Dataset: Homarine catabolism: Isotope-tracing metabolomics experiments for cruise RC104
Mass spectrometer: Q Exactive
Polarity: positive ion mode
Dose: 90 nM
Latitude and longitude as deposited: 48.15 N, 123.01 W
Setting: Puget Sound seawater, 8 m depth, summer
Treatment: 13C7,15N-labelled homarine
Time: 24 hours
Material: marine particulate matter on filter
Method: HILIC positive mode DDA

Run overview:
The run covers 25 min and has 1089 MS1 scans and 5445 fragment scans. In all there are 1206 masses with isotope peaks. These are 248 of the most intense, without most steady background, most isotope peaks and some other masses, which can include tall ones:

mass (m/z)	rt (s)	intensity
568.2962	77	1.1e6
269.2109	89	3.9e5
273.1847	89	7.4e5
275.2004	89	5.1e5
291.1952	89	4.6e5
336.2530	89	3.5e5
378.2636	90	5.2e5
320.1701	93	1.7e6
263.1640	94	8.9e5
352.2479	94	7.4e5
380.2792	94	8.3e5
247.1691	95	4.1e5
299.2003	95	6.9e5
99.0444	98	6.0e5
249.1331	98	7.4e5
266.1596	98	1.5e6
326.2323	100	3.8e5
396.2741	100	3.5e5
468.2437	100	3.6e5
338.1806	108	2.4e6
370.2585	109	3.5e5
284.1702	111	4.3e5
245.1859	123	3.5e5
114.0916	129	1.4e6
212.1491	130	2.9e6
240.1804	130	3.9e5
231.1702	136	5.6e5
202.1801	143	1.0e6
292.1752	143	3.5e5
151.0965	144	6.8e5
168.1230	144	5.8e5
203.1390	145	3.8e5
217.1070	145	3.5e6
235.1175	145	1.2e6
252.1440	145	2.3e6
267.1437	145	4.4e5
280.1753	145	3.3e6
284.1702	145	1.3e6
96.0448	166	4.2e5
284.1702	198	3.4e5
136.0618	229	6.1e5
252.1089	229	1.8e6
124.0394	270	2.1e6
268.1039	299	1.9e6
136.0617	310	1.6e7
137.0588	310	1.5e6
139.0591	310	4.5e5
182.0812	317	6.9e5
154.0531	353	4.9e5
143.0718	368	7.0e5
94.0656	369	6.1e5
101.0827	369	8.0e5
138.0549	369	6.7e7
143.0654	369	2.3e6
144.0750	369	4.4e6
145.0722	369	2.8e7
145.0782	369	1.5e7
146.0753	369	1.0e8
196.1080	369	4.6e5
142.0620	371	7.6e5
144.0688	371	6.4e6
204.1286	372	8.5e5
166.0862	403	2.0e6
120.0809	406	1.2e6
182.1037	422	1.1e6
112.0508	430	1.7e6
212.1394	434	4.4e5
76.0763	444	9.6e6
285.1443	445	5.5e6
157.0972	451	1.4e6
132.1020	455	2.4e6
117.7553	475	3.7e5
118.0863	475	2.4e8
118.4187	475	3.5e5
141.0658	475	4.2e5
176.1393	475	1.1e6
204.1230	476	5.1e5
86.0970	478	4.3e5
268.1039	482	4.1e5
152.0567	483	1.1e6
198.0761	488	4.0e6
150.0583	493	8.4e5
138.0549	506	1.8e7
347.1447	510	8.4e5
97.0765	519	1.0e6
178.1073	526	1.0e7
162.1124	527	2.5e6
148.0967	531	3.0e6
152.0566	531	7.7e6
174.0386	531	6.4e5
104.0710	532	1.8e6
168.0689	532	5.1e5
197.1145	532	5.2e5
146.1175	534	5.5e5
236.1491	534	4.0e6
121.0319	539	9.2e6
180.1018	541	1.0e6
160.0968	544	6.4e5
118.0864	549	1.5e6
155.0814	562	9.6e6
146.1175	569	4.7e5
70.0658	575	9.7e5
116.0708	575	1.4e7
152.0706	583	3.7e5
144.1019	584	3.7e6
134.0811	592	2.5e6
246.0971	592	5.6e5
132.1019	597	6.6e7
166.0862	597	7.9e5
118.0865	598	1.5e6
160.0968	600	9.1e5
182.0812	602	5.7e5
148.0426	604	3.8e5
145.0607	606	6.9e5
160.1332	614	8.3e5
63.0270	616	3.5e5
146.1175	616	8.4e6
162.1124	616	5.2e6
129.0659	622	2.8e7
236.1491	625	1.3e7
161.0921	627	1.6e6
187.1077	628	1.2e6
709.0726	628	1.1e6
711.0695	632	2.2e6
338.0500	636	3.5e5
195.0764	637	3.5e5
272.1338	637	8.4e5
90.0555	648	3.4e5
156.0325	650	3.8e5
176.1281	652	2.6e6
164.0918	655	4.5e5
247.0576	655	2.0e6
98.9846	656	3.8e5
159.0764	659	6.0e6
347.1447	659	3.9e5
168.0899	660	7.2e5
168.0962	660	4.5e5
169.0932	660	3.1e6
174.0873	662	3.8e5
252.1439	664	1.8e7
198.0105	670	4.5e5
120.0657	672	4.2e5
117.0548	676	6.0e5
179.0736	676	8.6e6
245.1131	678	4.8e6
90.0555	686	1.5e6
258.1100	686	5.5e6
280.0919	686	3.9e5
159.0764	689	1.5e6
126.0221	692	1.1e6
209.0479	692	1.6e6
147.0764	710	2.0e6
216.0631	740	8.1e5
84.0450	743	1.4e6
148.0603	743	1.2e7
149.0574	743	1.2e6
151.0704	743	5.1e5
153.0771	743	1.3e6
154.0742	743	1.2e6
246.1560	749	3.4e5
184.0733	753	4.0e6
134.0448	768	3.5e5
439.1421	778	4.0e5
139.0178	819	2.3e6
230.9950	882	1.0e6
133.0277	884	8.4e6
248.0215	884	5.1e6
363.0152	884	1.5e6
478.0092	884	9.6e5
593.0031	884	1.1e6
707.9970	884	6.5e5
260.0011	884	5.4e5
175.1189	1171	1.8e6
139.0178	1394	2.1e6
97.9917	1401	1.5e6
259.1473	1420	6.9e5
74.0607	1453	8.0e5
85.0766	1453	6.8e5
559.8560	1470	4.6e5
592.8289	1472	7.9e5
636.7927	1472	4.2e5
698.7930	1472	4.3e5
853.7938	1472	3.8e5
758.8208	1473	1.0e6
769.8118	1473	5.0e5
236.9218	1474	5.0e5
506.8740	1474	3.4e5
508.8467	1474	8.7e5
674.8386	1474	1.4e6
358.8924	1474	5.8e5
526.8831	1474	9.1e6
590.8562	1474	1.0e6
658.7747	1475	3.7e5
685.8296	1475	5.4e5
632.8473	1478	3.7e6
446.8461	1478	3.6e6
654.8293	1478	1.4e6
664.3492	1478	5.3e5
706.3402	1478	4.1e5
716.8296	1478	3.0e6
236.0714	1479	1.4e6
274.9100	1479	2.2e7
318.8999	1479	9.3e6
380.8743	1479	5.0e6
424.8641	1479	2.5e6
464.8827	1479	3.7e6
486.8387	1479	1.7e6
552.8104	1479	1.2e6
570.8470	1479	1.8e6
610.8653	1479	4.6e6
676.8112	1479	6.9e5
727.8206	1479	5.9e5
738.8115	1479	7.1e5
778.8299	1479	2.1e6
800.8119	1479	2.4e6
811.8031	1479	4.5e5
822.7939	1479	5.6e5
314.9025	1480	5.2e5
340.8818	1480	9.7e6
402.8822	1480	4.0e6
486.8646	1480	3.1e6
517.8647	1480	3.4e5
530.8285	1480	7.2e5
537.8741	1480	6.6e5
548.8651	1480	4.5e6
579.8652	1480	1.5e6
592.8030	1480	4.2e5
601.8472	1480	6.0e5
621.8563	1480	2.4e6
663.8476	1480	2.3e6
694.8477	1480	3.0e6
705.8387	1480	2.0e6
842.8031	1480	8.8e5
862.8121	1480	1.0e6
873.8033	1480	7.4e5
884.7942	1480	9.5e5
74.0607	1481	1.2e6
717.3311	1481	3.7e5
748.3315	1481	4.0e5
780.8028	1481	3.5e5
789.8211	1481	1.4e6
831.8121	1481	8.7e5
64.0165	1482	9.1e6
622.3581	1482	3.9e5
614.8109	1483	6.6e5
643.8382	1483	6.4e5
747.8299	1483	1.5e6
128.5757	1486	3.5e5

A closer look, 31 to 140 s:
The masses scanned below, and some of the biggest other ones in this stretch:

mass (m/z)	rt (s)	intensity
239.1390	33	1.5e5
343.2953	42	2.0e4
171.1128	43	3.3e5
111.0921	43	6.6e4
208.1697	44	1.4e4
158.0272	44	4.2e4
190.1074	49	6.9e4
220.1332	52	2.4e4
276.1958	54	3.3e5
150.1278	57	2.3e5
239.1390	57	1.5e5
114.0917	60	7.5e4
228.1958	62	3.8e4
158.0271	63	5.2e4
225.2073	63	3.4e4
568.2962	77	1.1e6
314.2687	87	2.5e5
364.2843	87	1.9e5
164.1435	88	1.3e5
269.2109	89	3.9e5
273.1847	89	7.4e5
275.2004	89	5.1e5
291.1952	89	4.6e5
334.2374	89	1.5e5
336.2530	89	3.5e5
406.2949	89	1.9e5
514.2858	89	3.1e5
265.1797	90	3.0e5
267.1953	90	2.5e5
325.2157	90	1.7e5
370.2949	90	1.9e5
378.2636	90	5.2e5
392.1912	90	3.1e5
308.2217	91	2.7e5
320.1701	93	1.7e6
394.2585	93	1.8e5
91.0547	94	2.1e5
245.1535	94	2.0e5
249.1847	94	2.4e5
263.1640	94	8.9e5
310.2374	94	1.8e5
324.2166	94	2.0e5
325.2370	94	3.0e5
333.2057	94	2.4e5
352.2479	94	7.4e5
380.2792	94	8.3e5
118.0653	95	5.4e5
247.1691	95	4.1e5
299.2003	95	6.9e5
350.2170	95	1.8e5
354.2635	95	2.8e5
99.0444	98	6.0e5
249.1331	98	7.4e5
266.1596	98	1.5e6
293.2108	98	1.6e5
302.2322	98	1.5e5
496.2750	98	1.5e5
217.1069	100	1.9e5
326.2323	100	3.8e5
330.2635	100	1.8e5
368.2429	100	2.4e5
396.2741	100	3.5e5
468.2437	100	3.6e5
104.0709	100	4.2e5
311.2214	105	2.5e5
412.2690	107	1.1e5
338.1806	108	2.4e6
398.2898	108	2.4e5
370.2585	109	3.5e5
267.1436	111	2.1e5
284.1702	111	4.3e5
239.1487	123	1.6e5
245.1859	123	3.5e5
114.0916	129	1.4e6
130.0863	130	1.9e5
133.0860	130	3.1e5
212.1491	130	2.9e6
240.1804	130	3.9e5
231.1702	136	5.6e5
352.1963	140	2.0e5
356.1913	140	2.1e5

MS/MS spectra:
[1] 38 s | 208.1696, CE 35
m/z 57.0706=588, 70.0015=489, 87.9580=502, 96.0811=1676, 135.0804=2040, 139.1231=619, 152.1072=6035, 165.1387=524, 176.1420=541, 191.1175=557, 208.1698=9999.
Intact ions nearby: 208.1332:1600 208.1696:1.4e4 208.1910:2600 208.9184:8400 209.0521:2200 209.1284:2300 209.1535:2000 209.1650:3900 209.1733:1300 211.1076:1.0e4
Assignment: Composition C13H22NO+; not identified further. (p = 0.98).
Candidates for C13H21NO [M+H]+, with the chance of each: 0.13 4-[2-(tert-butylamino)ethyl]-2-methylphenol, Cc1cc(CCNC(C)(C)C)ccc1O | 0.06 4-[3-(tert-butylamino)propyl]phenol, CC(C)(C)NCCCc1ccc(O)cc1 | 0.81 something else
Assigned peaks: 208.1698 C13H22NO+ (precursor) | 152.1072 C9H14NO+ (C4H8 lost) | 135.0804 C9H11O+ (C4H11N lost) | 96.0811 C6H10N+ | 57.0706 C4H9+

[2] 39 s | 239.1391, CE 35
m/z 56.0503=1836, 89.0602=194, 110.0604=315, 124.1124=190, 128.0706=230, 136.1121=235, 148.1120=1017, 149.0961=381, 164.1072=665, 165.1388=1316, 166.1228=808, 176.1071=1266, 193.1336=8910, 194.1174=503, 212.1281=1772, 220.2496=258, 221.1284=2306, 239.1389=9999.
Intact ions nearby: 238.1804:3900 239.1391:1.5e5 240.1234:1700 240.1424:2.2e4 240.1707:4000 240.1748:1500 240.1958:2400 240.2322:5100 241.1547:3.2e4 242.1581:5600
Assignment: Composition C12H19N2O3+; not identified further. (p = 0.98).
Assigned peaks: 239.1389 C12H19N2O3+ (precursor) | 221.1284 C12H17N2O2+ (H2O lost) | 212.1281 C11H18NO3+ (HCN lost) | 194.1174 C11H16NO2+ (CH3NO lost) | 193.1336 C11H17N2O+ (CH2O2 lost) | 176.1071 C11H14NO+ (CH5NO2 lost) | 166.1228 C10H16NO+ (C2H3NO2 lost) | 165.1388 C10H17N2+ (C2H2O3 lost) | 164.1072 C10H14NO+ (C2H5NO2 lost) | 149.0961 C10H13O+ (C2H6N2O2 lost) | 148.1120 C10H14N+ (C2H5NO3 lost) | 56.0503 C3H6N+

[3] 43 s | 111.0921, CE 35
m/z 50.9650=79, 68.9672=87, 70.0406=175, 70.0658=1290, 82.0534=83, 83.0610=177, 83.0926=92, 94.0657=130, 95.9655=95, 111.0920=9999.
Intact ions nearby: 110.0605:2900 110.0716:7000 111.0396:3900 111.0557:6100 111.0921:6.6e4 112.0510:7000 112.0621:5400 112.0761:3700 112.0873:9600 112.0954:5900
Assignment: Composition C6H11N2+; not identified further. (p = 1.00).
Assigned peaks: 111.0920 C6H11N2+ (precursor) | 94.0657 C6H8N+ (NH3 lost) | 83.0610 C4H7N2+ (C2H4 lost) | 70.0658 C4H8N+ (C2H3N lost)

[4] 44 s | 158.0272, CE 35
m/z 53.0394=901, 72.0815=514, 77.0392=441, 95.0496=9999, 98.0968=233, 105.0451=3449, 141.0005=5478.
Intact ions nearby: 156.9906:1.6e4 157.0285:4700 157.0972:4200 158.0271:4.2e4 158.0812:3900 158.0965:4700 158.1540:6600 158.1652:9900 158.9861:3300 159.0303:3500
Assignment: Neutral formula C6H7NO2S ([M+H]+); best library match Benzenesulfonamide, SMILES N=S(=O)(O)c1ccccc1.
Assigned peaks: 141.0005 C6H5O2S+ (NH3 lost) | 95.0496 C6H7O+ (HNOS lost) | 77.0392 C6H5+ phenyl | 53.0394 C4H5+

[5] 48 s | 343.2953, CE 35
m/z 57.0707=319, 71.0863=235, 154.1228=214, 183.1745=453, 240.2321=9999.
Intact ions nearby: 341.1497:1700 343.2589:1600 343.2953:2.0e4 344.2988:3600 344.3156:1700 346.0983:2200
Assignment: Lauramidopropyl betaine, C19H38N2O3, [M+H]+, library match (level 2). SMILES C(C(=O)[O-])[N+](C)(C)CCCNC(=O)CCCCCCCCCCC Branching and double-bond position are not determined by this spectrum.
Assigned peaks: 240.2321 C15H30NO+ | 183.1745 C12H23O+ | 71.0863 C5H11+ | 57.0707 C4H9+

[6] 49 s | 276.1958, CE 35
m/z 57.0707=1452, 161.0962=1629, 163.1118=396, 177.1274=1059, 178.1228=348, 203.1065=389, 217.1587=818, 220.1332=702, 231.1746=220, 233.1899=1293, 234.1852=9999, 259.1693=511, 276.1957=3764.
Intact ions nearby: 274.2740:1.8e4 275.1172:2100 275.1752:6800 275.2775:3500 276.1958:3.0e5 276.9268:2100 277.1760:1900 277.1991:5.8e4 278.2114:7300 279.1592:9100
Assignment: Composition C17H26NO2+; not identified further. (p = 0.93).
Candidates for C17H25NO2 [M+H]+, with the chance of each: 0.10 CC(C)(C)c1cc(C2CC(=O)N2)cc(C(C)(C)C)c1O (in silico) | 0.03 3-(3,5-ditert-butyl-2-hydroxyphenyl)prop-2-enamide, CC(C)(C)c1cc(C=CC(N)=O)c(O)c(C(C)(C)C)c1 | 0.87 something else
Assigned peaks: 276.1957 C17H26NO2+ (precursor) | 259.1693 C17H23O2+ (NH3 lost) | 234.1852 C15H24NO+ (C2H2O lost) | 233.1899 C16H25O+ (HNCO lost) | 220.1332 C13H18NO2+ (C4H8 lost) | 217.1587 C15H21O+ (C2H5NO lost) | 177.1274 C12H17O+ (C5H9NO lost) | 161.0962 C11H13O+ | 57.0707 C4H9+

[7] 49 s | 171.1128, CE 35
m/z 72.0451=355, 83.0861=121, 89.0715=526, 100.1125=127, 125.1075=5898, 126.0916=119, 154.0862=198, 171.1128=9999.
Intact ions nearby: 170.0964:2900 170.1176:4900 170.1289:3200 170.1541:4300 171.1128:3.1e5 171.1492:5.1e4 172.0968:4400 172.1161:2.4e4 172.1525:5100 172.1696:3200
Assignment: Likely formula C8H14N2O2 ([M+H]+, ion C8H15N2O2+). (p = 0.85).
Assigned peaks: 171.1128 C8H15N2O2+ (precursor) | 125.1075 C7H13N2+ (CH2O2 lost) | 89.0715 C3H9N2O+ (C5H6O lost) | 72.0451 C3H6NO+ (C5H9NO lost)

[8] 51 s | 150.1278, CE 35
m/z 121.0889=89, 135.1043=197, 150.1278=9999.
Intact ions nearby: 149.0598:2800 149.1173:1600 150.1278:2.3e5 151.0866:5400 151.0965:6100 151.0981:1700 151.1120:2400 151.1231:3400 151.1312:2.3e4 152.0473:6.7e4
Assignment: Composition C10H16N+; not identified further. (p = 1.00).
Assigned peaks: 150.1278 C10H16N+ (precursor) | 135.1043 C9H13N+• | 121.0889 C8H11N+•

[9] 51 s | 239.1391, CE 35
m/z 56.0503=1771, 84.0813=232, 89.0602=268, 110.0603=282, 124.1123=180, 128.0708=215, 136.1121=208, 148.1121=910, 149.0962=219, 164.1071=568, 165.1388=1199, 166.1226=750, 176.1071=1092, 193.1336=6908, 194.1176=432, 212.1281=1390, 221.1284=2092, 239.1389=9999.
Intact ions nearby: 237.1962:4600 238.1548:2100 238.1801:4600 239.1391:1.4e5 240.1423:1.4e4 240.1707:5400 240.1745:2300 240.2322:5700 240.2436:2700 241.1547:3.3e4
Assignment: Composition C12H19N2O3+; not identified further. (p = 0.98).
Assigned peaks: 239.1389 C12H19N2O3+ (precursor) | 221.1284 C12H17N2O2+ (H2O lost) | 212.1281 C11H18NO3+ (HCN lost) | 194.1176 C11H16NO2+ (CH3NO lost) | 193.1336 C11H17N2O+ (CH2O2 lost) | 176.1071 C11H14NO+ (CH5NO2 lost) | 166.1226 C10H16NO+ (C2H3NO2 lost) | 165.1388 C10H17N2+ (C2H2O3 lost) | 164.1071 C10H14NO+ (C2H5NO2 lost) | 148.1121 C10H14N+ (C2H5NO3 lost) | 110.0603 C6H8NO+ | 56.0503 C3H6N+

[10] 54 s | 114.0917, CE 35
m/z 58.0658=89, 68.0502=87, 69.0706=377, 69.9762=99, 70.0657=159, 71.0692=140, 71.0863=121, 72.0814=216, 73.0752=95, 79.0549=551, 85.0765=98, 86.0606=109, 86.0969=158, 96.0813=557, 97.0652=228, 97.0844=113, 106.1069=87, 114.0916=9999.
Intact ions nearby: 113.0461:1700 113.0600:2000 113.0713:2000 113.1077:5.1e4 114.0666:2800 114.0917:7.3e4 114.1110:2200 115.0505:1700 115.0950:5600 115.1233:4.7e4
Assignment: Composition C6H12NO+; not identified further. (p = 0.99).
Assigned peaks: 114.0916 C6H12NO+ (precursor) | 97.0652 C6H9O+ (NH3 lost) | 96.0813 C6H10N+ (H2O lost) | 86.0969 C5H12N+ (CO lost) | 86.0606 C4H8NO+ (C2H4 lost) | 79.0549 C6H7+ (H2O + NH3 lost) | 72.0814 C4H10N+ (C2H2O lost) | 71.0863 C5H11+ (HNCO lost) | 70.0657 C4H8N+ (C2H4O lost) | 69.0706 C5H9+ (CH3NO lost) | 68.0502 C4H6N+ (C2H6O lost) | 58.0658 C3H8N+ (C3H4O lost)

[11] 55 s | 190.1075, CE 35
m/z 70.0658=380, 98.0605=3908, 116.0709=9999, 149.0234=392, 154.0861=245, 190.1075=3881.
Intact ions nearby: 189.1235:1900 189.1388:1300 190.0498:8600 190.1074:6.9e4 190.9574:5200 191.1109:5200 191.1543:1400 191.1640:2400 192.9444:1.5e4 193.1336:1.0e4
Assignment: Composition C8H16NO4+; not identified further. (p = 1.00).
Assigned peaks: 190.1075 C8H16NO4+ (precursor) | 116.0709 C5H10NO2+ (C3H6O2 lost) | 98.0605 C5H8NO+ (C3H8O3 lost)

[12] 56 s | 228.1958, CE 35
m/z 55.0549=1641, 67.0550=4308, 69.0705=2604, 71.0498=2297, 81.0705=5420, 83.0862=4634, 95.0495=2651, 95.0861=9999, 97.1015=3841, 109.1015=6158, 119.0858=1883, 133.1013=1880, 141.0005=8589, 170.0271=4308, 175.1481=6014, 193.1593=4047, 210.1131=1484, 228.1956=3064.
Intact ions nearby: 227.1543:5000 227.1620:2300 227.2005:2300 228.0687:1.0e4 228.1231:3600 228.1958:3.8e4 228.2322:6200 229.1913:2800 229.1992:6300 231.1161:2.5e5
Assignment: Composition C13H26NO2+; not identified further. (p = 1.00).
Assigned peaks: 228.1956 C13H26NO2+ (precursor) | 193.1593 C13H21O+ (H2O + NH3 lost) | 175.1481 C13H19+ (2 H2O + NH3 lost) | 133.1013 C10H13+ | 119.0858 C9H11+ | 109.1015 C8H13+ | 97.1015 C7H13+ | 95.0861 C7H11+ | 95.0495 C6H7O+ | 83.0862 C6H11+ | 81.0705 C6H9+ | 71.0498 C4H7O+ | 69.0705 C5H9+ | 67.0550 C5H7+ | 55.0549 C4H7+

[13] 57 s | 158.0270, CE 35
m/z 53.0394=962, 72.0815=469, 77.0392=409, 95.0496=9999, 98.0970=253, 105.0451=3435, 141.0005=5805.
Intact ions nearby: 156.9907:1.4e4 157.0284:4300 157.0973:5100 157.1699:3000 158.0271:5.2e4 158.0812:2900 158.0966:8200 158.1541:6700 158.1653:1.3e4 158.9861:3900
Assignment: C6H7NO2S, seen as [M+H]+. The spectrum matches Benzenesulfonamide, N=S(=O)(O)c1ccccc1 (MSI level 2).
Assigned peaks: 141.0005 C6H5O2S+ (NH3 lost) | 95.0496 C6H7O+ (HNOS lost) | 77.0392 C6H5+ phenyl | 53.0394 C4H5+

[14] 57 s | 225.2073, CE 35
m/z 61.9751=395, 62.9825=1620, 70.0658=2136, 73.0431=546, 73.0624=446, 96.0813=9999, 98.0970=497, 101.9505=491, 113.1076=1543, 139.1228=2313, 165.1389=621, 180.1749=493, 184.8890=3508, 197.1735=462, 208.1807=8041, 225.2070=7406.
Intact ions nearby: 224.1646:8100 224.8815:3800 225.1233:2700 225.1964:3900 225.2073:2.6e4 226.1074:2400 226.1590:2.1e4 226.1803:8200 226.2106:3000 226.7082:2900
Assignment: Likely formula C12H24N4 ([M+H]+, ion C12H25N4+). (p = 0.90).
Candidates for C12H24N4 [M+H]+, with the chance of each: 0.14 CC1CC2NC(C)NC3NC(C)CC(N1)C23 | 0.10 5,12-dimethyl-1,4,8,11-tetrazacyclotetradeca-4,11-diene, CC1=NCCNCCC(C)=NCCNCC1 | 0.04 CC1CC2NC(C)CC3NC(C)CC(N1)N32 | 0.72 something else
Assigned peaks: 225.2070 C12H25N4+ (precursor) | 208.1807 C12H22N3+ (NH3 lost) | 165.1389 C10H17N2+ (C2H8N2 lost) | 139.1228 C8H15N2+ (C4H10N2 lost) | 113.1076 C6H13N2+ | 98.0970 C6H12N+ | 96.0813 C6H10N+ | 70.0658 C4H8N+

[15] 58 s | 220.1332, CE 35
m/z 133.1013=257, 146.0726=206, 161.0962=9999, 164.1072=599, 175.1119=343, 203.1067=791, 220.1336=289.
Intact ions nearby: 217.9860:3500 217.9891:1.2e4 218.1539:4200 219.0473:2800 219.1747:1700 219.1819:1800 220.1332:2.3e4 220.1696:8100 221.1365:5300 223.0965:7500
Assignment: Composition C13H18NO2+; not identified further. (p = 0.98).
Assigned peaks: 220.1336 C13H18NO2+ (precursor) | 203.1067 C13H15O2+ (NH3 lost) | 164.1072 C10H14NO+ (C3H4O lost) | 161.0962 C11H13O+ (C2H5NO lost)

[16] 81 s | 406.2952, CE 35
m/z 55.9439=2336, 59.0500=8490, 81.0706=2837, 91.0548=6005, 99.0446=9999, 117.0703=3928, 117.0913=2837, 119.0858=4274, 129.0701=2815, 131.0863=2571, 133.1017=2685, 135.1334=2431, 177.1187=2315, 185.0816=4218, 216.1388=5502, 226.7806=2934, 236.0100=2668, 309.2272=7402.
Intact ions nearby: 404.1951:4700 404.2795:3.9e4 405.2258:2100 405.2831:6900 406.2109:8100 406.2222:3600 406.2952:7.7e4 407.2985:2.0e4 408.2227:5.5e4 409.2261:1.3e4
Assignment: Ion formula probably C24H40NO4+. (p = 0.65).
Candidates, with the chance of each: 0.07 CC1(CCCCCCCCCCc2ccccc2)CC2(C)OC(=O)CC2OO1 as [M+NH4]+ | 0.05 Korormicin J, CCCCCCCC=CCC=CC=CC(O)CC(=O)NC1CC(C)(CC)OC1=O as [M+H]+ | 0.88 something else
Assigned peaks: 216.1388 C14H18NO+ | 185.0816 C9H13O4+ | 133.1017 C10H13+ | 131.0863 C10H11+ | 129.0701 C10H9+ | 119.0858 C9H11+ | 117.0913 C6H13O2+ | 117.0703 C9H9+ | 99.0446 C5H7O2+ | 91.0548 C7H7+ | 81.0706 C6H9+ | 59.0500 C3H7O+

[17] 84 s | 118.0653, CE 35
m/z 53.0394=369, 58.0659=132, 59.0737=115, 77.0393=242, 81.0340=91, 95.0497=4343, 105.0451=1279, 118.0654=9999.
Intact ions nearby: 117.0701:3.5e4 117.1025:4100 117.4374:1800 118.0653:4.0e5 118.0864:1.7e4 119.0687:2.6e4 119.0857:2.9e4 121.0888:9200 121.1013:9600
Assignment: Ion formula probably C8H8N+.

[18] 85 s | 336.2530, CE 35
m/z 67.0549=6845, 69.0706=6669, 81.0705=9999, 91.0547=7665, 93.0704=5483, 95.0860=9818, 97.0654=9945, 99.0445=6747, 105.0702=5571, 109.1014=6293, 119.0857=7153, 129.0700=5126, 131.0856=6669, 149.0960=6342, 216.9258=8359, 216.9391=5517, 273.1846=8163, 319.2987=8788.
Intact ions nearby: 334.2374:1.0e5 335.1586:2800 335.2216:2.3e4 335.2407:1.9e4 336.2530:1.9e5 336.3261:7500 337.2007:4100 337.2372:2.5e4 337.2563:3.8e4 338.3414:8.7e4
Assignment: Likely formula C20H30O3 ([M+NH4]+, ion C20H34NO3+). (p = 0.82).
Assigned peaks: 149.0960 C10H13O+ | 131.0856 C10H11+ | 129.0700 C10H9+ | 119.0857 C9H11+ | 109.1014 C8H13+ | 105.0702 C8H9+ | 99.0445 C5H7O2+ | 97.0654 C6H9O+ | 95.0860 C7H11+ | 93.0704 C7H9+ | 91.0547 C7H7+ | 81.0705 C6H9+ | 69.0706 C5H9+ | 67.0549 C5H7+

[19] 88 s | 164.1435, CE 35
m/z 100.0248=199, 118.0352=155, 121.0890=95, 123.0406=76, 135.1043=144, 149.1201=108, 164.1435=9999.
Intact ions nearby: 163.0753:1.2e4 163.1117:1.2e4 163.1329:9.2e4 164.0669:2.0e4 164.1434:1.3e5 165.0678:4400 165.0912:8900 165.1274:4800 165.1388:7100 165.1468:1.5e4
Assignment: Ion formula probably C11H18N+.

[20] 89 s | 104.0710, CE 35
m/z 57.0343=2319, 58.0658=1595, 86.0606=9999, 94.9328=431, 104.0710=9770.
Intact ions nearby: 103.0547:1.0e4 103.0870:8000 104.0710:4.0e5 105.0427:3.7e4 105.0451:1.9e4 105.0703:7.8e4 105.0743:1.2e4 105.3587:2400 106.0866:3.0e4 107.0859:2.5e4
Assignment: Likely 3-aminoisobutanoic acid, CC(CN)C(=O)O (C4H9NO2, [M+H]+). (p = 0.80).
Candidates for C4H9NO2 [M+H]+, with the chance of each: 0.80 3-aminoisobutanoic acid, CC(CN)C(=O)O | 0.20 something else
Assigned peaks: 104.0710 C4H10NO2+ (precursor) | 86.0606 C4H8NO+ (H2O lost) | 58.0658 C3H8N+ (CH2O2 lost) | 57.0343 C3H5O+ (CH5NO lost)

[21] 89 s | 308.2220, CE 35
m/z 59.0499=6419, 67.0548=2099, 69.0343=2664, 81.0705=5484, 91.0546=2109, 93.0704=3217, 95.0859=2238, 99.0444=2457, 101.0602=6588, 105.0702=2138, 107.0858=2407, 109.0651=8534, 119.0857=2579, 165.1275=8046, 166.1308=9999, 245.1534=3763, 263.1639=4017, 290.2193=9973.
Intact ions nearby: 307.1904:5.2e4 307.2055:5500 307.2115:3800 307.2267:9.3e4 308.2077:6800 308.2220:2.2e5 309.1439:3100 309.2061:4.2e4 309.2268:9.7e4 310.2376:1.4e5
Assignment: Losses from the precursor: C2H7N to 263.1639. Low-mass fragments fit 165.1275 C11H17O+, 119.0857 C9H11+, 109.0651 C7H9O+, 107.0858 C8H11+, 105.0702 C8H9+, 101.0602 C5H9O2+, 99.0444 C5H7O2+, 95.0859 C7H11+, 93.0704 C7H9+, 91.0546 C7H7+, 81.0705 C6H9+, 67.0548 C5H7+. Possible markers: 91.0546 (benzyl or tropylium).

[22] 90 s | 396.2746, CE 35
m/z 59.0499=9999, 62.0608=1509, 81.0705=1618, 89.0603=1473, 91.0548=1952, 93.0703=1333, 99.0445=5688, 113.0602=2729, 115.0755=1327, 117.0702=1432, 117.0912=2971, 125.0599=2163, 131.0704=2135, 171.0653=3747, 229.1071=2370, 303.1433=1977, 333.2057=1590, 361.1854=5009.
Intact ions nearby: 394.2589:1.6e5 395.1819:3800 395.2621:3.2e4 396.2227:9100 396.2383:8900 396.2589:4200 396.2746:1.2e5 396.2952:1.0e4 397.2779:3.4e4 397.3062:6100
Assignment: Ion formula probably C22H38NO5+. (p = 0.77).
Assigned peaks: 229.1071 C11H17O5+ | 171.0653 C8H11O4+ | 131.0704 C6H11O3+ | 125.0599 C7H9O2+ | 117.0912 C6H13O2+ | 117.0702 C9H9+ | 115.0755 C6H11O2+ | 113.0602 C6H9O2+ | 99.0445 C5H7O2+ | 93.0703 C7H9+ | 91.0548 C7H7+ | 81.0705 C6H9+ | 62.0608 C2H8NO+ | 59.0499 C3H7O+

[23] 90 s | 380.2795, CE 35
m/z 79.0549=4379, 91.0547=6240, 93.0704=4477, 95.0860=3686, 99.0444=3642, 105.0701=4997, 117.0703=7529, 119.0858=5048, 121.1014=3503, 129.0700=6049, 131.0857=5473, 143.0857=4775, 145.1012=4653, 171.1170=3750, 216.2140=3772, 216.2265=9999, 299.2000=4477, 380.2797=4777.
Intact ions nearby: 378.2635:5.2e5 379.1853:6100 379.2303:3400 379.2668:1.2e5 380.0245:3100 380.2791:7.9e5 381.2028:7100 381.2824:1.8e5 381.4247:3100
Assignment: Likely formula C22H34O4 ([M+NH4]+, ion C22H38NO4+). (p = 0.84).
Assigned peaks: 380.2797 C22H38NO4+ (precursor) | 171.1170 C13H15+ | 145.1012 C11H13+ | 143.0857 C11H11+ | 131.0857 C10H11+ | 129.0700 C10H9+ | 121.1014 C9H13+ | 119.0858 C9H11+ | 117.0703 C9H9+ | 105.0701 C8H9+ | 99.0444 C5H7O2+ | 95.0860 C7H11+ | 93.0704 C7H9+ | 91.0547 C7H7+ | 79.0549 C6H7+

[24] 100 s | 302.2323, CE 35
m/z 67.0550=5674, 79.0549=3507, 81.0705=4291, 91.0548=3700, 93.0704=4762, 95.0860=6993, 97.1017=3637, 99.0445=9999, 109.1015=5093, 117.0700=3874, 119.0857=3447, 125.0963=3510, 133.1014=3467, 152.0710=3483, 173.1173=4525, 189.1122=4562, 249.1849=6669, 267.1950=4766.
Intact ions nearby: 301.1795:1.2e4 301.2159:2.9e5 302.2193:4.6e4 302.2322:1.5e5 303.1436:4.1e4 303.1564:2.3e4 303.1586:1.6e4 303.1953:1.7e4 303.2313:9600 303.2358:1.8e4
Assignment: Ion formula probably C16H32NO4+. (p = 0.79).
Assigned peaks: 249.1849 C16H25O2+ (2 H2O + NH3 lost) | 189.1122 C9H17O4+ | 173.1173 C9H17O3+ | 152.0710 C8H10NO2+ | 133.1014 C10H13+ | 125.0963 C8H13O+ | 119.0857 C9H11+ | 117.0700 C9H9+ | 109.1015 C8H13+ | 99.0445 C5H7O2+ | 97.1017 C7H13+ | 95.0860 C7H11+ | 93.0704 C7H9+ | 91.0548 C7H7+ | 81.0705 C6H9+ | 79.0549 C6H7+ | 67.0550 C5H7+

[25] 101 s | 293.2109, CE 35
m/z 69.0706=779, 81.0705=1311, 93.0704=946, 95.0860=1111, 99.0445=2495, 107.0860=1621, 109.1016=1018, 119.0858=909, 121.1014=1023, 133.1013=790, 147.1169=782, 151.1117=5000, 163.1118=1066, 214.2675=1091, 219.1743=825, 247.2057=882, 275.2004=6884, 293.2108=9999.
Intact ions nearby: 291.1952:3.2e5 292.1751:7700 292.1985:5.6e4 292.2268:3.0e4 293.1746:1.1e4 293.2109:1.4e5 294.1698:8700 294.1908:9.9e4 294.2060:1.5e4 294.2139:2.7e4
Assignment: Composition C18H29O3+; not identified further. (p = 0.99). Class: Fatty Acyls.
Assigned peaks: 293.2108 C18H29O3+ (precursor) | 275.2004 C18H27O2+ (H2O lost) | 247.2057 C17H27O+ (CH2O2 lost) | 219.1743 C15H23O+ (C3H6O2 lost) | 163.1118 C11H15O+ | 151.1117 C10H15O+ | 147.1169 C11H15+ | 133.1013 C10H13+ | 121.1014 C9H13+ | 119.0858 C9H11+ | 109.1016 C8H13+ | 107.0860 C8H11+ | 99.0445 C5H7O2+ | 95.0860 C7H11+ | 93.0704 C7H9+ | 81.0705 C6H9+ | 69.0706 C5H9+

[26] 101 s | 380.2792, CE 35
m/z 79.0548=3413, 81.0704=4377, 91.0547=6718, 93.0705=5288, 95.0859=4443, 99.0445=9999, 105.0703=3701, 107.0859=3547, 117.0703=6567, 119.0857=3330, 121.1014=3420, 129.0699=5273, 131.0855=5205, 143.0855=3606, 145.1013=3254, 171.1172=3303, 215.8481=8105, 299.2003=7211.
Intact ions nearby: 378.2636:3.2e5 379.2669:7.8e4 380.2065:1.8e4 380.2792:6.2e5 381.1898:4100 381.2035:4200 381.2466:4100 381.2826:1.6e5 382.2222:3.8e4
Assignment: Composition C22H38NO4+; not identified further. (p = 0.99).
Assigned peaks: 171.1172 C13H15+ | 145.1013 C11H13+ | 143.0855 C11H11+ | 131.0855 C10H11+ | 129.0699 C10H9+ | 121.1014 C9H13+ | 119.0857 C9H11+ | 117.0703 C9H9+ | 107.0859 C8H11+ | 105.0703 C8H9+ | 99.0445 C5H7O2+ | 95.0859 C7H11+ | 93.0705 C7H9+ | 91.0547 C7H7+ | 81.0704 C6H9+ | 79.0548 C6H7+

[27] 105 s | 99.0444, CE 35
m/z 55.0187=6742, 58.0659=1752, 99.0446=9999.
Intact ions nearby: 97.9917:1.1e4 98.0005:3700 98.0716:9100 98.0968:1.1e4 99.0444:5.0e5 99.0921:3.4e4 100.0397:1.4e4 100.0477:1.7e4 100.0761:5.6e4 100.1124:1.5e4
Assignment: This mass peaks at the same time as that of scan 23, which has this ion among its fragments, so it may be a piece formed before the scan. Without that clue: Composition C5H7O2+; not identified further. May be an in-source fragment. (p = 0.96).
Assigned peaks: 99.0446 C5H7O2+ (precursor) | 55.0187 C3H3O+ (C2H4O lost)

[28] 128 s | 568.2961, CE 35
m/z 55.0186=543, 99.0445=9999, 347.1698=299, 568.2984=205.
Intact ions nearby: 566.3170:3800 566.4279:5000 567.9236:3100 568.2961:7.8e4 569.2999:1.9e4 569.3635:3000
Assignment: Likely formula C25H42O13 ([M+NH4]+, ion C25H46NO13+). (p = 0.86).
Assigned peaks: 568.2984 C25H46NO13+ (precursor) | 99.0445 C5H7O2+ | 55.0186 C3H3O+

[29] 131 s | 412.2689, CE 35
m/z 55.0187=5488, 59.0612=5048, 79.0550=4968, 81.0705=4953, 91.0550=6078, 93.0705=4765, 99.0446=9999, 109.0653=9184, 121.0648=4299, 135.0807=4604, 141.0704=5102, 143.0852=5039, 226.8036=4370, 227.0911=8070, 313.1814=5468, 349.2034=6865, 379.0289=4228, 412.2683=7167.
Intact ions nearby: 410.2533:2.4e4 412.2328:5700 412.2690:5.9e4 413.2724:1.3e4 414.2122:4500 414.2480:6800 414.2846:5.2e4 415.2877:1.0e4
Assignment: Ion formula probably C22H38NO6+. (p = 0.55).
Candidates for C22H37NO6 [M+H]+, with the chance of each: 0.08 COC1C(OC(=O)NC(CO)C(C)C)CCC2(CO2)C1C1(C)OC1CC=C(C)C | 0.04 Saliniketal B, CC(C=CC=C(CO)C(N)=O)C(O)C(C)C(O)C(C)C1OC2(C)CCC(O2)C1C | 0.88 something else
Assigned peaks: 412.2683 C22H38NO6+ (precursor) | 313.1814 C20H25O3+ | 227.0911 C11H15O5+ | 143.0852 C11H11+ | 141.0704 C11H9+ | 135.0807 C9H11O+ | 121.0648 C8H9O+ | 109.0653 C7H9O+ | 99.0446 C5H7O2+ | 93.0705 C7H9+ | 91.0550 C7H7+ | 81.0705 C6H9+ | 79.0550 C6H7+ | 55.0187 C3H3O+

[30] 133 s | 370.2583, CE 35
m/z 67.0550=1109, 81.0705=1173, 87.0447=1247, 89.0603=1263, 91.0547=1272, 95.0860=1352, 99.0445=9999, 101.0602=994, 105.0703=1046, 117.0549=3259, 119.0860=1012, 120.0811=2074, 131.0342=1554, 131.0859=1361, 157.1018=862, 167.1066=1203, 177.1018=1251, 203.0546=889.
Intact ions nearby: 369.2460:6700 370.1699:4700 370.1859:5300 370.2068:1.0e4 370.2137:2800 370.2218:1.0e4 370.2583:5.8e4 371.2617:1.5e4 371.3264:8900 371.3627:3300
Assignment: Ion formula probably C20H36NO5+. (p = 0.77).
Assigned peaks: 167.1066 C10H15O2+ | 157.1018 C12H13+ | 131.0859 C10H11+ | 131.0342 C5H7O4+ | 120.0811 C8H10N+ | 119.0860 C9H11+ | 117.0549 C5H9O3+ | 105.0703 C8H9+ | 101.0602 C5H9O2+ | 99.0445 C5H7O2+ | 95.0860 C7H11+ | 91.0547 C7H7+ | 87.0447 C4H7O2+ | 81.0705 C6H9+ | 67.0550 C5H7+

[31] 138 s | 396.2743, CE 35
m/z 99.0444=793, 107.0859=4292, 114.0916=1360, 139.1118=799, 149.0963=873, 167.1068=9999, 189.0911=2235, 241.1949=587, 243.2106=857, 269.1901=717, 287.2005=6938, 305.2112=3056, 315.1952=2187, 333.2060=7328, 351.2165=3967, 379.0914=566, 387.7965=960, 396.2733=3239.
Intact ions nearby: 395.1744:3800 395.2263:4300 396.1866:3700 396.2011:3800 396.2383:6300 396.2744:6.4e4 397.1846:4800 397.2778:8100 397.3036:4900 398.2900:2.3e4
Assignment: Composition C22H38NO5+; not identified further. (p = 0.95).
Assigned peaks: 396.2733 C22H38NO5+ (precursor) | 333.2060 C20H29O4+ | 305.2112 C19H29O3+ (C3H9NO2 lost) | 287.2005 C19H27O2+ | 269.1901 C19H25O+ | 243.2106 C18H27+ | 189.0911 C12H13O2+ | 167.1068 C10H15O2+ | 149.0963 C10H13O+ | 139.1118 C9H15O+ | 107.0859 C8H11+ | 99.0444 C5H7O2+

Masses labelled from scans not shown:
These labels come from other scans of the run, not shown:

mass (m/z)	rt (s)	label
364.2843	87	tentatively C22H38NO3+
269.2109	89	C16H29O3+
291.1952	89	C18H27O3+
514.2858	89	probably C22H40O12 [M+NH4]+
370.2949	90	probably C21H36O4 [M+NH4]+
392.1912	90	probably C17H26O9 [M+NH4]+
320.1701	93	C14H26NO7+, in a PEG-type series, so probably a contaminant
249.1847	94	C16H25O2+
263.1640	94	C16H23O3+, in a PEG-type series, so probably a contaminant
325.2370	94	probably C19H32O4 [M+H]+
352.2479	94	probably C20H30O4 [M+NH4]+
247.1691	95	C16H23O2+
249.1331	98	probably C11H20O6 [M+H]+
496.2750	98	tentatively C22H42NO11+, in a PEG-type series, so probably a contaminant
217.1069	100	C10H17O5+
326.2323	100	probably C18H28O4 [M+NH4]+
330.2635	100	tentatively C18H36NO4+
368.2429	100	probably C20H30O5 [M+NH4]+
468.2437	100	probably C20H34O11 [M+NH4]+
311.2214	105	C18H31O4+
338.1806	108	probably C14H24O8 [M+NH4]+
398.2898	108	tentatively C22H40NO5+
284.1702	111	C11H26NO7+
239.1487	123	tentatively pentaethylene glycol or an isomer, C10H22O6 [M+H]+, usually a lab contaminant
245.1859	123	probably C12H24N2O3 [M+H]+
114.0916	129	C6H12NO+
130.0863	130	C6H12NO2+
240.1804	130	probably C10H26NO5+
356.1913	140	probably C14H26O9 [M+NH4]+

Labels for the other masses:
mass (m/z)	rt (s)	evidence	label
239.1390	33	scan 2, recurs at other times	C12H19N2O3+ (perhaps background, or a peak's tail)
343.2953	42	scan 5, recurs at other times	putatively Lauramidopropyl betaine or an isomer, C19H38N2O3 [M+H]+, usually a lab contaminant (perhaps background, or a peak's tail)
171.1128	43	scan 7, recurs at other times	probably C8H14N2O2 [M+H]+ (perhaps background, or a peak's tail)
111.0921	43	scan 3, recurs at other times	C6H11N2+ (perhaps background, or a peak's tail)
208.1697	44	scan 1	C13H22NO+
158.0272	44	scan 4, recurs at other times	putatively Benzenesulfonamide, C6H7NO2S [M+H]+ (perhaps background, or a peak's tail)
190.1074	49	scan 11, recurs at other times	C8H16NO4+ (perhaps background, or a peak's tail)
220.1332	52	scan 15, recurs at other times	C13H18NO2+ (perhaps background, or a peak's tail)
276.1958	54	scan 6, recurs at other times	C17H26NO2+ (perhaps background, or a peak's tail)
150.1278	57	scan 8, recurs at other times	C10H16N+ (perhaps background, or a peak's tail)
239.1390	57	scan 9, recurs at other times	C12H19N2O3+ (perhaps background, or a peak's tail)
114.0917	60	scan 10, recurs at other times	C6H12NO+ (perhaps background, or a peak's tail)
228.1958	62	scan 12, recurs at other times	C13H26NO2+ (perhaps background, or a peak's tail)
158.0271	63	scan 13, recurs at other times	putatively Benzenesulfonamide, C6H7NO2S [M+H]+ (perhaps background, or a peak's tail)
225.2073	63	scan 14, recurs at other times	probably C12H24N4 [M+H]+ (perhaps background, or a peak's tail)
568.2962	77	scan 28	probably C25H42O13 [M+NH4]+
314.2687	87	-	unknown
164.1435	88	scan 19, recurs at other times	tentatively C11H18N+ (perhaps background, or a peak's tail)
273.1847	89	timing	probably [M+H-H2O]+ of the molecule that gives 291.1952 (C18H26O3)
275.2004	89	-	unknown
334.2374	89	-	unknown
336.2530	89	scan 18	probably C20H30O3 [M+NH4]+
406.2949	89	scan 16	tentatively C24H40NO4+
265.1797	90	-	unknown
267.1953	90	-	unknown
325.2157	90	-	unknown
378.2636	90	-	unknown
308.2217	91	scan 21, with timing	probably [M+NH4]+ of the molecule that gives 291.1952 (C18H26O3)
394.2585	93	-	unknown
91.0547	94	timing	probably an in-source fragment of the molecule that gives 380.2792 (C22H34O4)
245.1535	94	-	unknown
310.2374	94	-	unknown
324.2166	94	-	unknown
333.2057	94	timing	probably [M+H-H2O]+ of the molecule that gives 368.2429 (C20H30O5)
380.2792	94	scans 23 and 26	probably C22H34O4 [M+NH4]+
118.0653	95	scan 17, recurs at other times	tentatively C8H8N+ (perhaps background, or a peak's tail)
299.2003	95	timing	probably [M+H-2H2O]+ of the molecule that gives 352.2479 (C20H30O4)
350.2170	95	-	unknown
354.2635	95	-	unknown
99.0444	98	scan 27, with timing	C5H7O2+, probably an in-source fragment of the molecule that gives 380.2792 (C22H34O4)
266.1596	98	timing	probably [M+NH4]+ of the molecule that gives 249.1331 (C11H20O6)
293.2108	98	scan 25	C18H29O3+
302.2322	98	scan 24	tentatively C16H32NO4+
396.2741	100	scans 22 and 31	tentatively C22H38NO5+
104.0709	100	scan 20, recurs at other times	likely 3-aminoisobutanoic acid, C4H9NO2 [M+H]+ (perhaps background, or a peak's tail)
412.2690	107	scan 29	tentatively C22H38NO6+
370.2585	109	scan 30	tentatively C20H36NO5+
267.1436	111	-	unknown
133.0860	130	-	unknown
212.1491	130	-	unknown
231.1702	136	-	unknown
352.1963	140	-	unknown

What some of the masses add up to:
- At 89 s, 3 masses probably come from one molecule, C18H26O3: 291.1952 [M+H]+, 308.2217 [M+NH4]+ and 273.1847 [M+H-H2O]+.
- At 94 s, 3 masses probably come from one molecule, C22H34O4: 380.2792 [M+NH4]+, 91.0547 fragment and 99.0444 fragment.
- At 94 s, 2 masses probably come from one molecule, C20H30O4: 352.2479 [M+NH4]+ and 299.2003 [M+H-2H2O]+.
- At 98 s, 2 masses probably come from one molecule, C11H20O6: 249.1331 [M+H]+ and 266.1596 [M+NH4]+.
- At 100 s, 2 masses probably come from one molecule, C20H30O5: 368.2429 [M+NH4]+ and 333.2057 [M+H-H2O]+.